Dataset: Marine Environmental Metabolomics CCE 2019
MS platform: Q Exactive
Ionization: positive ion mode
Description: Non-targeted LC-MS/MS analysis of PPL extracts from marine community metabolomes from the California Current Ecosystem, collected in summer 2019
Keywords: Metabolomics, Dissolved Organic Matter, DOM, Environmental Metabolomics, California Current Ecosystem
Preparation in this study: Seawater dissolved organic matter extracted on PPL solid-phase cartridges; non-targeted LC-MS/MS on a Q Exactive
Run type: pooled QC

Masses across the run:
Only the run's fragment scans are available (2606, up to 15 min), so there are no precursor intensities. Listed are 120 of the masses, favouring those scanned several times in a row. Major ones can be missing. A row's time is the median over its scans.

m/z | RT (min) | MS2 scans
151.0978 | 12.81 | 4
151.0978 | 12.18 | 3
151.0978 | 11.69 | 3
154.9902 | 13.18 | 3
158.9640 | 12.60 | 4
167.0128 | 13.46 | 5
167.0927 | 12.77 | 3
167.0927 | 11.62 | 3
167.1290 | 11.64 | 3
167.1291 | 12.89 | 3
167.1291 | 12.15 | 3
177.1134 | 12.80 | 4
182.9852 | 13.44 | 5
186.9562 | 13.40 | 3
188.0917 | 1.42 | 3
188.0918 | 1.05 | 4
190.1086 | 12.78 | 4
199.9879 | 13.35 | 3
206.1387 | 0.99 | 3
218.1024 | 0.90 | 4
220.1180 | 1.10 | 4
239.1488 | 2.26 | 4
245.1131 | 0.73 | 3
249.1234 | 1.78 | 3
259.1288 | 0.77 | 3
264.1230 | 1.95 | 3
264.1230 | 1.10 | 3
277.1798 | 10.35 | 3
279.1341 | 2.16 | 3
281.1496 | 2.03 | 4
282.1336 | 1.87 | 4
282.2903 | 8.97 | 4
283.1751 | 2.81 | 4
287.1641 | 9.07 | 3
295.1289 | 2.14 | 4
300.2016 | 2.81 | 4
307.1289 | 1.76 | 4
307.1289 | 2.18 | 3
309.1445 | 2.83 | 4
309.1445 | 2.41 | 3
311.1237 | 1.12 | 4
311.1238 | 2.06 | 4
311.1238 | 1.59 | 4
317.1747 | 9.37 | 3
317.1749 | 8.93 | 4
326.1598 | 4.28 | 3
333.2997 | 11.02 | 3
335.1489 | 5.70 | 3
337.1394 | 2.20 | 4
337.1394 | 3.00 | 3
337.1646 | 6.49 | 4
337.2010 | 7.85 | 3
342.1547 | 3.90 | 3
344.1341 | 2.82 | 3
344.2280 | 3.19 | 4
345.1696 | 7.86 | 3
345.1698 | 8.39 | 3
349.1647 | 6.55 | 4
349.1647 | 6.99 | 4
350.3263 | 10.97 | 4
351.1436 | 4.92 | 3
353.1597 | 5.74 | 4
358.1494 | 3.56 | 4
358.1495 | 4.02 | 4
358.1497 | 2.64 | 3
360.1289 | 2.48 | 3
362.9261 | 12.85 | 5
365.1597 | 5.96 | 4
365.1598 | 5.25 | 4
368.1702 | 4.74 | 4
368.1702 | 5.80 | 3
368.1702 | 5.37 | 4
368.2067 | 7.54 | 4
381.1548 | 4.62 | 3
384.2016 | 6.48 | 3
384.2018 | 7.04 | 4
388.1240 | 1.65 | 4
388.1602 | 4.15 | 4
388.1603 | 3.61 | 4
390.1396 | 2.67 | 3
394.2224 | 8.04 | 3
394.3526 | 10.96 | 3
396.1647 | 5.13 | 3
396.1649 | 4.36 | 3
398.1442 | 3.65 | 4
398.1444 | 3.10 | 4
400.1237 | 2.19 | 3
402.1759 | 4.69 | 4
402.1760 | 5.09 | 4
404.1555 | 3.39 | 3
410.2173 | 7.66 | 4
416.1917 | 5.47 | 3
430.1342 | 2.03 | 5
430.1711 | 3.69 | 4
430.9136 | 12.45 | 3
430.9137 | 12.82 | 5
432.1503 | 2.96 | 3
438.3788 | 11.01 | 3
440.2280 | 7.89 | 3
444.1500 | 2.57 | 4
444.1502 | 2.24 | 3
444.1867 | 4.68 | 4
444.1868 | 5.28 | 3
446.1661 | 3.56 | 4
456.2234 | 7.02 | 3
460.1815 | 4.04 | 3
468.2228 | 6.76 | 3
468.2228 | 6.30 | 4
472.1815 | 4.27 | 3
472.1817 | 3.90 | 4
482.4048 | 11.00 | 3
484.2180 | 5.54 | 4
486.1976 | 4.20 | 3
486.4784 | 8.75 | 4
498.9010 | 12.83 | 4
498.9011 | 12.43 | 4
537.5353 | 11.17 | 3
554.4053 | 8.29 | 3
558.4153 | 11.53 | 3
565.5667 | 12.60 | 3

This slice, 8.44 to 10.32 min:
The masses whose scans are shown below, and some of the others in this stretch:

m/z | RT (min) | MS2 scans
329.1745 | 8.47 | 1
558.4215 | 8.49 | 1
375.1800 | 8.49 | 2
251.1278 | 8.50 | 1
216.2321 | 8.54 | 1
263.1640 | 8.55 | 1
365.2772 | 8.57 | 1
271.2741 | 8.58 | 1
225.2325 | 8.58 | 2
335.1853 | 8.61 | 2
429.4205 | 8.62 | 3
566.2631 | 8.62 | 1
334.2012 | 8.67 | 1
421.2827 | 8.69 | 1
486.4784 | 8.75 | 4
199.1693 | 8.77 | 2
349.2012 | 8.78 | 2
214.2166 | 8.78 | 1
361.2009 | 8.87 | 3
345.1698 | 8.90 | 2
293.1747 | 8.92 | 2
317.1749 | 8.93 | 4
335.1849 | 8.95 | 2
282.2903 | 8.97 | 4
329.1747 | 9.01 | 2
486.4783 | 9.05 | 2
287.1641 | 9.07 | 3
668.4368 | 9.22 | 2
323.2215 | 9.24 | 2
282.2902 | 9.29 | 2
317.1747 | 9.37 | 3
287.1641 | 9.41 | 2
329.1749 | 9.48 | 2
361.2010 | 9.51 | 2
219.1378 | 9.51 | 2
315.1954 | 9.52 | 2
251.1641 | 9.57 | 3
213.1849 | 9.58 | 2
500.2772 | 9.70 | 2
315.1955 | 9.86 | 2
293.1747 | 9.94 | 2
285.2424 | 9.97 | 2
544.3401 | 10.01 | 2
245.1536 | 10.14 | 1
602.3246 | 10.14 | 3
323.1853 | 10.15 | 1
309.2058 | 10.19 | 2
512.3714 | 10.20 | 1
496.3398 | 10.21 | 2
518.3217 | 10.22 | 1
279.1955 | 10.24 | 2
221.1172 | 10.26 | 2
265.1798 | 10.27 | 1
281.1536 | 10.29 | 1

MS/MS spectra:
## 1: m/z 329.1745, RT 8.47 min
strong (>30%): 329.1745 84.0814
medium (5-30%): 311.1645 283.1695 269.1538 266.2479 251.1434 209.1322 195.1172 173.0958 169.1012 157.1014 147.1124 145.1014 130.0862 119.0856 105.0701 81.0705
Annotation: Neutral losses: H2O to 311.1645, CH2O2 to 283.1695, C2H4O2 to 269.1538. Fragments with one fitting formula: 169.1012 C13H13+, 157.1014 C12H13+, 130.0862 C6H12NO2+, 119.0856 C9H11+, 105.0701 C8H9+, 84.0814 C5H10N+, 81.0705 C6H9+. Often a marker: 84.0814 (lysine or pipecolate immonium); isomers are possible. No formula scored well. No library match.

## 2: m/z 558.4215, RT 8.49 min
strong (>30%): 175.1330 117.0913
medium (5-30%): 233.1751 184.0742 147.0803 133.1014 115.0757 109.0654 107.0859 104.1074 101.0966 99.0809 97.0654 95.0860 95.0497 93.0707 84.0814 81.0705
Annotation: [M+NH4]+ of C27H56O10, probably PPG (9), CC(O)COC(C)COC(C)COC(C)COC(C)COC(C)COC(C)COC(C)COC(C)CO. Confidence 0.79.
Assigned peaks: 81.0705: C6H9+ | 93.0707: C7H9+ | 95.0497: C6H7O+ | 95.0860: C7H11+ | 97.0654: C6H9O+ | 99.0809: C6H11O+ | 101.0966: C6H13O+ | 107.0859: C8H11+ | 109.0654: C7H9O+ | 115.0757: C6H11O2+ | 117.0913: C6H13O2+ | 147.0803: C10H11O+ | 175.1330: C9H19O3+ | 233.1751: C12H25O4+
Ranked candidates for C27H56O10 [M+NH4]+: PPG (9), CC(O)COC(C)COC(C)COC(C)COC(C)COC(C)COC(C)COC(C)COC(C)CO (79%) | something else (21%)

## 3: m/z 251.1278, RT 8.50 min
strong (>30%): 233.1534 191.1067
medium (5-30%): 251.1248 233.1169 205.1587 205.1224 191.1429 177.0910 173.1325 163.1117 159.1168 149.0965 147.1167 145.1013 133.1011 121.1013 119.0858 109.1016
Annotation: Ion C14H19O4+, likely [M+H]+ of C14H18O4; structure open. Confidence 0.85.
Assigned peaks: 109.1016: C8H13+ | 119.0858: C9H11+ | 121.1013: C9H13+ | 147.1167: C11H15+ | 149.0965: C10H13O+ | 159.1168: C12H15+ | 163.1117: C11H15O+ | 173.1325: C13H17+ | 177.0910: C11H13O2+ | 191.1067: C12H15O2+ | 205.1224: C13H17O2+

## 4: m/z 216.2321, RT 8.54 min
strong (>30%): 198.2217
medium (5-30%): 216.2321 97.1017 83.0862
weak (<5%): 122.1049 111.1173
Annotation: Tentatively the lipid SPB 13:0;O (C13H29NO, [M+H]+). Confidence 0.58.
Assigned peaks: 83.0862: C6H11+ | 97.1017: C7H13+ | 198.2217: C13H28N+ | 216.2321: precursor

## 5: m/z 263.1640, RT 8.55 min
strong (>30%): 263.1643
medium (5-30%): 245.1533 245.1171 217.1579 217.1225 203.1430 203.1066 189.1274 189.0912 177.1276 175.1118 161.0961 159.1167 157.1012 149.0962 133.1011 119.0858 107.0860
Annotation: Ion formula C16H23O3+; adduct and structure open. Confidence 1.00.
Assigned peaks: 107.0860: C8H11+ | 119.0858: C9H11+ | 149.0962: C10H13O+ | 157.1012: C12H13+ | 159.1167: C12H15+ | 161.0961: C11H13O+ | 175.1118: C12H15O+ | 177.1276: C12H17O+ | 189.0912: C12H13O2+ | 189.1274: C13H17O+ | 203.1066: C13H15O2+ | 203.1430: C14H19O+ | 217.1225: C14H17O2+ | 263.1643: precursor

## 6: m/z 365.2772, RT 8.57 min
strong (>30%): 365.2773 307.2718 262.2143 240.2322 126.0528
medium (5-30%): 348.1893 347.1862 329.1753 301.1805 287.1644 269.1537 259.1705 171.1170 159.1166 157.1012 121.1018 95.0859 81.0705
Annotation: Tentative composition C19H38N2NaO3+. This scan alone may not settle the call. Confidence 0.88.
Assigned peaks: 81.0705: C6H9+ | 95.0859: C7H11+ | 121.1018: C9H13+ | 126.0528: C4H9NNaO2+ | 157.1012: C12H13+ | 159.1166: C12H15+ | 171.1170: C13H15+ | 240.2322: C15H30NO+ | 262.2143: C15H29NNaO+ | 365.2773: precursor

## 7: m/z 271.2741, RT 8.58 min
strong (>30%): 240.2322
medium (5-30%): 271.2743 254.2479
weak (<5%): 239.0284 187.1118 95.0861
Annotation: [M+H]+ of C16H34N2O; a weak lead is N-[3-(methylamino)propyl]dodecanamide, CCCCCCCCCCCC(=O)NCCCNC or something close to it. Confidence 0.63.
Assigned peaks: 95.0861: C7H11+ | 240.2322: C15H30NO+ | 254.2479: C16H32NO+ | 271.2743: precursor

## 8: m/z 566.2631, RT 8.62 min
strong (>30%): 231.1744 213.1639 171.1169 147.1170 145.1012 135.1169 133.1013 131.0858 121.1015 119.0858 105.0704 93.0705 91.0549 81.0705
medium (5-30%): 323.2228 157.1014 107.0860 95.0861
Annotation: Tentatively the lipid SQMG 16:4 (C25H40O11S, [M+NH4]+). Confidence 0.56.
Assigned peaks: 81.0705: C6H9+ | 91.0549: C7H7+ | 93.0705: C7H9+ | 95.0861: C7H11+ | 105.0704: C8H9+ | 107.0860: C8H11+ | 119.0858: C9H11+ | 121.1015: C9H13+ | 131.0858: C10H11+ | 135.1169: C10H15+ | 147.1170: C11H15+ | 157.1014: C12H13+ | 171.1169: C13H15+ | 213.1639: C16H21+ | 231.1744: C16H23O+ | 323.2228: C19H31O4+

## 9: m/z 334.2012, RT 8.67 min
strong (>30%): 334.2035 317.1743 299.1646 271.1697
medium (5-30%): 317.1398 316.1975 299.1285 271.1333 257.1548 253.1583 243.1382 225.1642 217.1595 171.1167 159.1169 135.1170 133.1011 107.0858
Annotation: Ion C19H28NO4+, likely [M+NH4]+ of C19H24O4; structure open. Confidence 0.91.
Assigned peaks: 107.0858: C8H11+ | 135.1170: C10H15+ | 159.1169: C12H15+ | 171.1167: C13H15+ | 217.1595: C15H21O+ | 225.1642: C17H21+ | 243.1382: C16H19O2+ | 257.1548: C17H21O2+ | 271.1333: C17H19O3+ | 271.1697: C18H23O2+ | 299.1646: C19H23O3+ | 334.2035: precursor

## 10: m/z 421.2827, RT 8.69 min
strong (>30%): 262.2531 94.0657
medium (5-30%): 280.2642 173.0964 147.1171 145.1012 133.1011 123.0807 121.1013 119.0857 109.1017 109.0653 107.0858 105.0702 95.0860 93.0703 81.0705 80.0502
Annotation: Ion C20H42N2O5P+, likely [M+H]+ of C20H41N2O5P; structure open. Confidence 0.89. Class: Organic phosphoric acids and derivatives.
Assigned peaks: 80.0502: C5H6N+ | 81.0705: C6H9+ | 93.0703: C7H9+ | 94.0657: C6H8N+ | 95.0860: C7H11+ | 105.0702: C8H9+ | 107.0858: C8H11+ | 109.0653: C7H9O+ | 109.1017: C8H13+ | 119.0857: C9H11+ | 121.1013: C9H13+ | 123.0807: C8H11O+ | 147.1171: C11H15+ | 173.0964: C12H13O+ | 262.2531: C18H32N+ | 280.2642: C18H34NO+
Ranked candidates for C20H41N2O5P [M+H]+: CCCCCCCCCC=CCCC=CC(O)C(N)COP(=O)(O)OCCN (in silico) (16%) | something else (84%)

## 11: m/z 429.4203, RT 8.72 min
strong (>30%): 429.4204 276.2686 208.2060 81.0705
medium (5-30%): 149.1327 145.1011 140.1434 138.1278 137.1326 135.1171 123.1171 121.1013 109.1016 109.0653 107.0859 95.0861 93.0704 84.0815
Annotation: [M+H]+ of C29H52N2; a weak lead is CC(C)=CCNCCCCN(CC=C(C)C)CC1C(C)=CCC2C(C)(C)CCCC12C or something close to it. Confidence 0.50.
Assigned peaks: 81.0705: C6H9+ | 84.0815: C5H10N+ | 93.0704: C7H9+ | 95.0861: C7H11+ | 107.0859: C8H11+ | 109.1016: C8H13+ | 121.1013: C9H13+ | 123.1171: C9H15+ | 135.1171: C10H15+ | 137.1326: C10H17+ | 138.1278: C9H16N+ | 140.1434: C9H18N+ | 149.1327: C11H17+ | 208.2060: C14H26N+ | 276.2686: C19H34N+ | 429.4204: precursor
Ranked candidates for C29H52N2 [M+H]+: CC(C)=CCNCCCCN(CC=C(C)C)CC1C(C)=CCC2C(C)(C)CCCC12C (19%) | CC(C)=CCCC(C)=CCCC(C)=CCNCCCCNCC=C(C)CCC=C(C)C (in silico) (10%) | something else (71%)

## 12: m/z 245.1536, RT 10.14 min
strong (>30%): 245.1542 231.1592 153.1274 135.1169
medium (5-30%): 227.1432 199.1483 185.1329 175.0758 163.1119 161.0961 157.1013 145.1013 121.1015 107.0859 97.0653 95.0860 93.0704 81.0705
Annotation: Ion formula C16H21O2+; adduct and structure open. Confidence 0.99.
Assigned peaks: 81.0705: C6H9+ | 93.0704: C7H9+ | 95.0860: C7H11+ | 97.0653: C6H9O+ | 107.0859: C8H11+ | 121.1015: C9H13+ | 135.1169: C10H15+ | 153.1274: C10H17O+ | 157.1013: C12H13+ | 161.0961: C11H13O+ | 163.1119: C11H15O+ | 175.0758: C11H11O2+ | 185.1329: C14H17+ | 199.1483: C15H19+ | 227.1432: C16H19O+ | 245.1542: precursor

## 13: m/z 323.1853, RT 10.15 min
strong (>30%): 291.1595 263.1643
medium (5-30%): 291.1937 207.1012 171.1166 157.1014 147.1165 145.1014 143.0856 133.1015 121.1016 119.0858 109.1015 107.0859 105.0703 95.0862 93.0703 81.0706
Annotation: Ion C18H27O5+, likely [M+H]+ of C18H26O5; structure open. Confidence 0.92.
Assigned peaks: 81.0706: C6H9+ | 93.0703: C7H9+ | 95.0862: C7H11+ | 105.0703: C8H9+ | 107.0859: C8H11+ | 109.1015: C8H13+ | 119.0858: C9H11+ | 121.1016: C9H13+ | 143.0856: C11H11+ | 147.1165: C11H15+ | 157.1014: C12H13+ | 171.1166: C13H15+ | 263.1643: C16H23O3+ | 291.1595: C17H23O4+

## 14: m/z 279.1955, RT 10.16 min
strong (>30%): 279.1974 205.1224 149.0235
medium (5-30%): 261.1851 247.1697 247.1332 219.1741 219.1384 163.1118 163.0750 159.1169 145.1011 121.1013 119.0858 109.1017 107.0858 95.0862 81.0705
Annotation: Ion formula C17H27O3+; adduct and structure open. Confidence 1.00.
Assigned peaks: 81.0705: C6H9+ | 95.0862: C7H11+ | 107.0858: C8H11+ | 109.1017: C8H13+ | 119.0858: C9H11+ | 121.1013: C9H13+ | 159.1169: C12H15+ | 163.0750: C10H11O2+ | 163.1118: C11H15O+ | 205.1224: C13H17O2+ | 219.1384: C14H19O2+ | 219.1741: C15H23O+ | 247.1697: C16H23O2+ | 261.1851: C17H25O2+ | 279.1974: precursor

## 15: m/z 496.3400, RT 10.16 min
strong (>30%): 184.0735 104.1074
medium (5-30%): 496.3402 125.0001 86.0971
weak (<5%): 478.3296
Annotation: Lipid: LPC 16:0 (C24H50NO7P, [M+H]+).
Assigned peaks: 86.0971: C5H12N+ | 104.1074: C5H14NO+ | 125.0001: C2H6O4P+ | 184.0735: C5H15NO4P+ | 478.3296: C24H49NO6P+ | 496.3402: precursor

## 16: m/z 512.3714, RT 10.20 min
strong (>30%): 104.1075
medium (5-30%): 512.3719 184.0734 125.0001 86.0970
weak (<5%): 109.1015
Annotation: Ion formula C25H55NO7P+; adduct and structure open. Confidence 0.96. Class: Glycerophospholipids.
Assigned peaks: 86.0970: C5H12N+ | 104.1075: C5H14NO+ | 125.0001: C2H6O4P+ | 184.0734: C5H15NO4P+ | 512.3719: precursor

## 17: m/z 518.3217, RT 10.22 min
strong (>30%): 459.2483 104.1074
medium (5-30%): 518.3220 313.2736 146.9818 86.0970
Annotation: Comes out with scan 15, and the two masses fit one molecule, C24H50NO7P, as [M+H]+ there and [M+Na]+ here. LPC 16:0, C24H50NO7P, [M+Na]+ (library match). Class: lysophosphatidylcholine.
Assigned peaks: 86.0970: C5H12N+ | 104.1074: C5H14NO+ | 146.9818: C2H5NaO4P+ | 313.2736: C19H37O3+ | 459.2483: C21H41NaO7P+ | 518.3220: precursor

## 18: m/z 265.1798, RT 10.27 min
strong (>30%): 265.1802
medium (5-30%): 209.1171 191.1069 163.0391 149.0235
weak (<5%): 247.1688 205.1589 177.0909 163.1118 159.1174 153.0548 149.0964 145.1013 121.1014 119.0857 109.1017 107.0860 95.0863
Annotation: Ion formula C16H25O3+; adduct and structure open. Confidence 0.98.
Assigned peaks: 95.0863: C7H11+ | 107.0860: C8H11+ | 109.1017: C8H13+ | 119.0857: C9H11+ | 121.1014: C9H13+ | 149.0964: C10H13O+ | 153.0548: C8H9O3+ | 159.1174: C12H15+ | 163.1118: C11H15O+ | 177.0909: C11H13O2+ | 191.1069: C12H15O2+ | 205.1589: C14H21O+ | 209.1171: C12H17O3+ | 265.1802: precursor

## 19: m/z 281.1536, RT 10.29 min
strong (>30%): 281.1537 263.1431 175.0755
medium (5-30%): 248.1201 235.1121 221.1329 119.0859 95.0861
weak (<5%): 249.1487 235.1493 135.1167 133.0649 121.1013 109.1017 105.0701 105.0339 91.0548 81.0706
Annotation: Ion formula C19H21O2+; adduct and structure open. Confidence 1.00.
Assigned peaks: 81.0706: C6H9+ | 91.0548: C7H7+ | 95.0861: C7H11+ | 109.1017: C8H13+ | 119.0859: C9H11+ | 121.1013: C9H13+ | 175.0755: C11H11O2+ | 221.1329: C17H17+ | 235.1121: C17H15O+ | 235.1493: C18H19+ | 263.1431: C19H19O+ | 281.1537: precursor

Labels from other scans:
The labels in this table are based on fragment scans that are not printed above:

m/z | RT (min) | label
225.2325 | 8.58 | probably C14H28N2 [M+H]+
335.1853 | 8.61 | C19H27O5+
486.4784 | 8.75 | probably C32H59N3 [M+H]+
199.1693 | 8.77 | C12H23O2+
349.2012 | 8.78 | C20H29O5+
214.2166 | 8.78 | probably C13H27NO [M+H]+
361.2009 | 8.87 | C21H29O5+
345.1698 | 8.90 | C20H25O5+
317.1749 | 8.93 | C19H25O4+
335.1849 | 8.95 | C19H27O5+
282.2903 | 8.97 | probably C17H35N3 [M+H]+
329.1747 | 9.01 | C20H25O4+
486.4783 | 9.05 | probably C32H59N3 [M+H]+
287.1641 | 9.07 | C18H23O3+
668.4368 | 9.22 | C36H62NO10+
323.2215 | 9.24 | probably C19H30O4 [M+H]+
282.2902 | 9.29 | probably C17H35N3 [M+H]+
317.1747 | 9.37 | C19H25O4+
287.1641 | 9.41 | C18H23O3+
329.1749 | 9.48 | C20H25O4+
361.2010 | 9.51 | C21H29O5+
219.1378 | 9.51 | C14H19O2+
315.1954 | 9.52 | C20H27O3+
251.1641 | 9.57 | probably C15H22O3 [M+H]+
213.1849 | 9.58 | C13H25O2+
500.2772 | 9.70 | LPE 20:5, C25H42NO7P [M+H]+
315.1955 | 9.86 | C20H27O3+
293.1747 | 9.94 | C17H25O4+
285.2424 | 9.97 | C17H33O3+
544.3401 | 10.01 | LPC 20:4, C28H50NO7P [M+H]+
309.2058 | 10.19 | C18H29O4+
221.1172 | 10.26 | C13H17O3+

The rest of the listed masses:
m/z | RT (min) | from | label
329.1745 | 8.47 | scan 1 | unlabelled
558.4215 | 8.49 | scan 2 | likely PPG (9), C27H56O10 [M+NH4]+, usually a lab contaminant
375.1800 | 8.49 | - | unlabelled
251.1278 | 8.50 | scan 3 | probably C14H18O4 [M+H]+
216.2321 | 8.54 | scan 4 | tentatively SPB 13:0;O, C13H29NO [M+H]+
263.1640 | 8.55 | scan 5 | C16H23O3+
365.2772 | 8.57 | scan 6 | tentatively C19H38N2NaO3+
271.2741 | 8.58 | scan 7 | tentatively N-[3-(methylamino)propyl]dodecanamide or an isomer, C16H34N2O [M+H]+, usually a lab contaminant
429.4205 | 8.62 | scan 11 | tentatively CC(C)=CCNCCCCN(CC=C(C)C)CC1C(C)=CCC2C(C)(C)CCCC12C or an isomer, C29H52N2 [M+H]+
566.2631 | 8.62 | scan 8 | tentatively SQMG 16:4, C25H40O11S [M+NH4]+
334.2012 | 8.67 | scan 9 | probably C19H24O4 [M+NH4]+
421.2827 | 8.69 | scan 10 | probably C20H41N2O5P [M+H]+
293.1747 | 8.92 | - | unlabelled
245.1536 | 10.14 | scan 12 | C16H21O2+
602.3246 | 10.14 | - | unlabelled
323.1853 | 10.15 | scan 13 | probably C18H26O5 [M+H]+
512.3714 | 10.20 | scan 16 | C25H55NO7P+
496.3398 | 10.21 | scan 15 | LPC 16:0, C24H50NO7P [M+H]+
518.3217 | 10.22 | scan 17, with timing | probably [M+Na]+ of the molecule that gives 496.3398 (LPC 16:0)
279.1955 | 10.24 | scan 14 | C17H27O3+
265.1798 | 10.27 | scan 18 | C16H25O3+
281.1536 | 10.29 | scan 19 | C19H21O2+

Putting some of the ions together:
- At 10.21 min, 2 masses probably come from one molecule, LPC 16:0 (C24H50NO7P): 496.3398 [M+H]+ and 518.3217 [M+Na]+.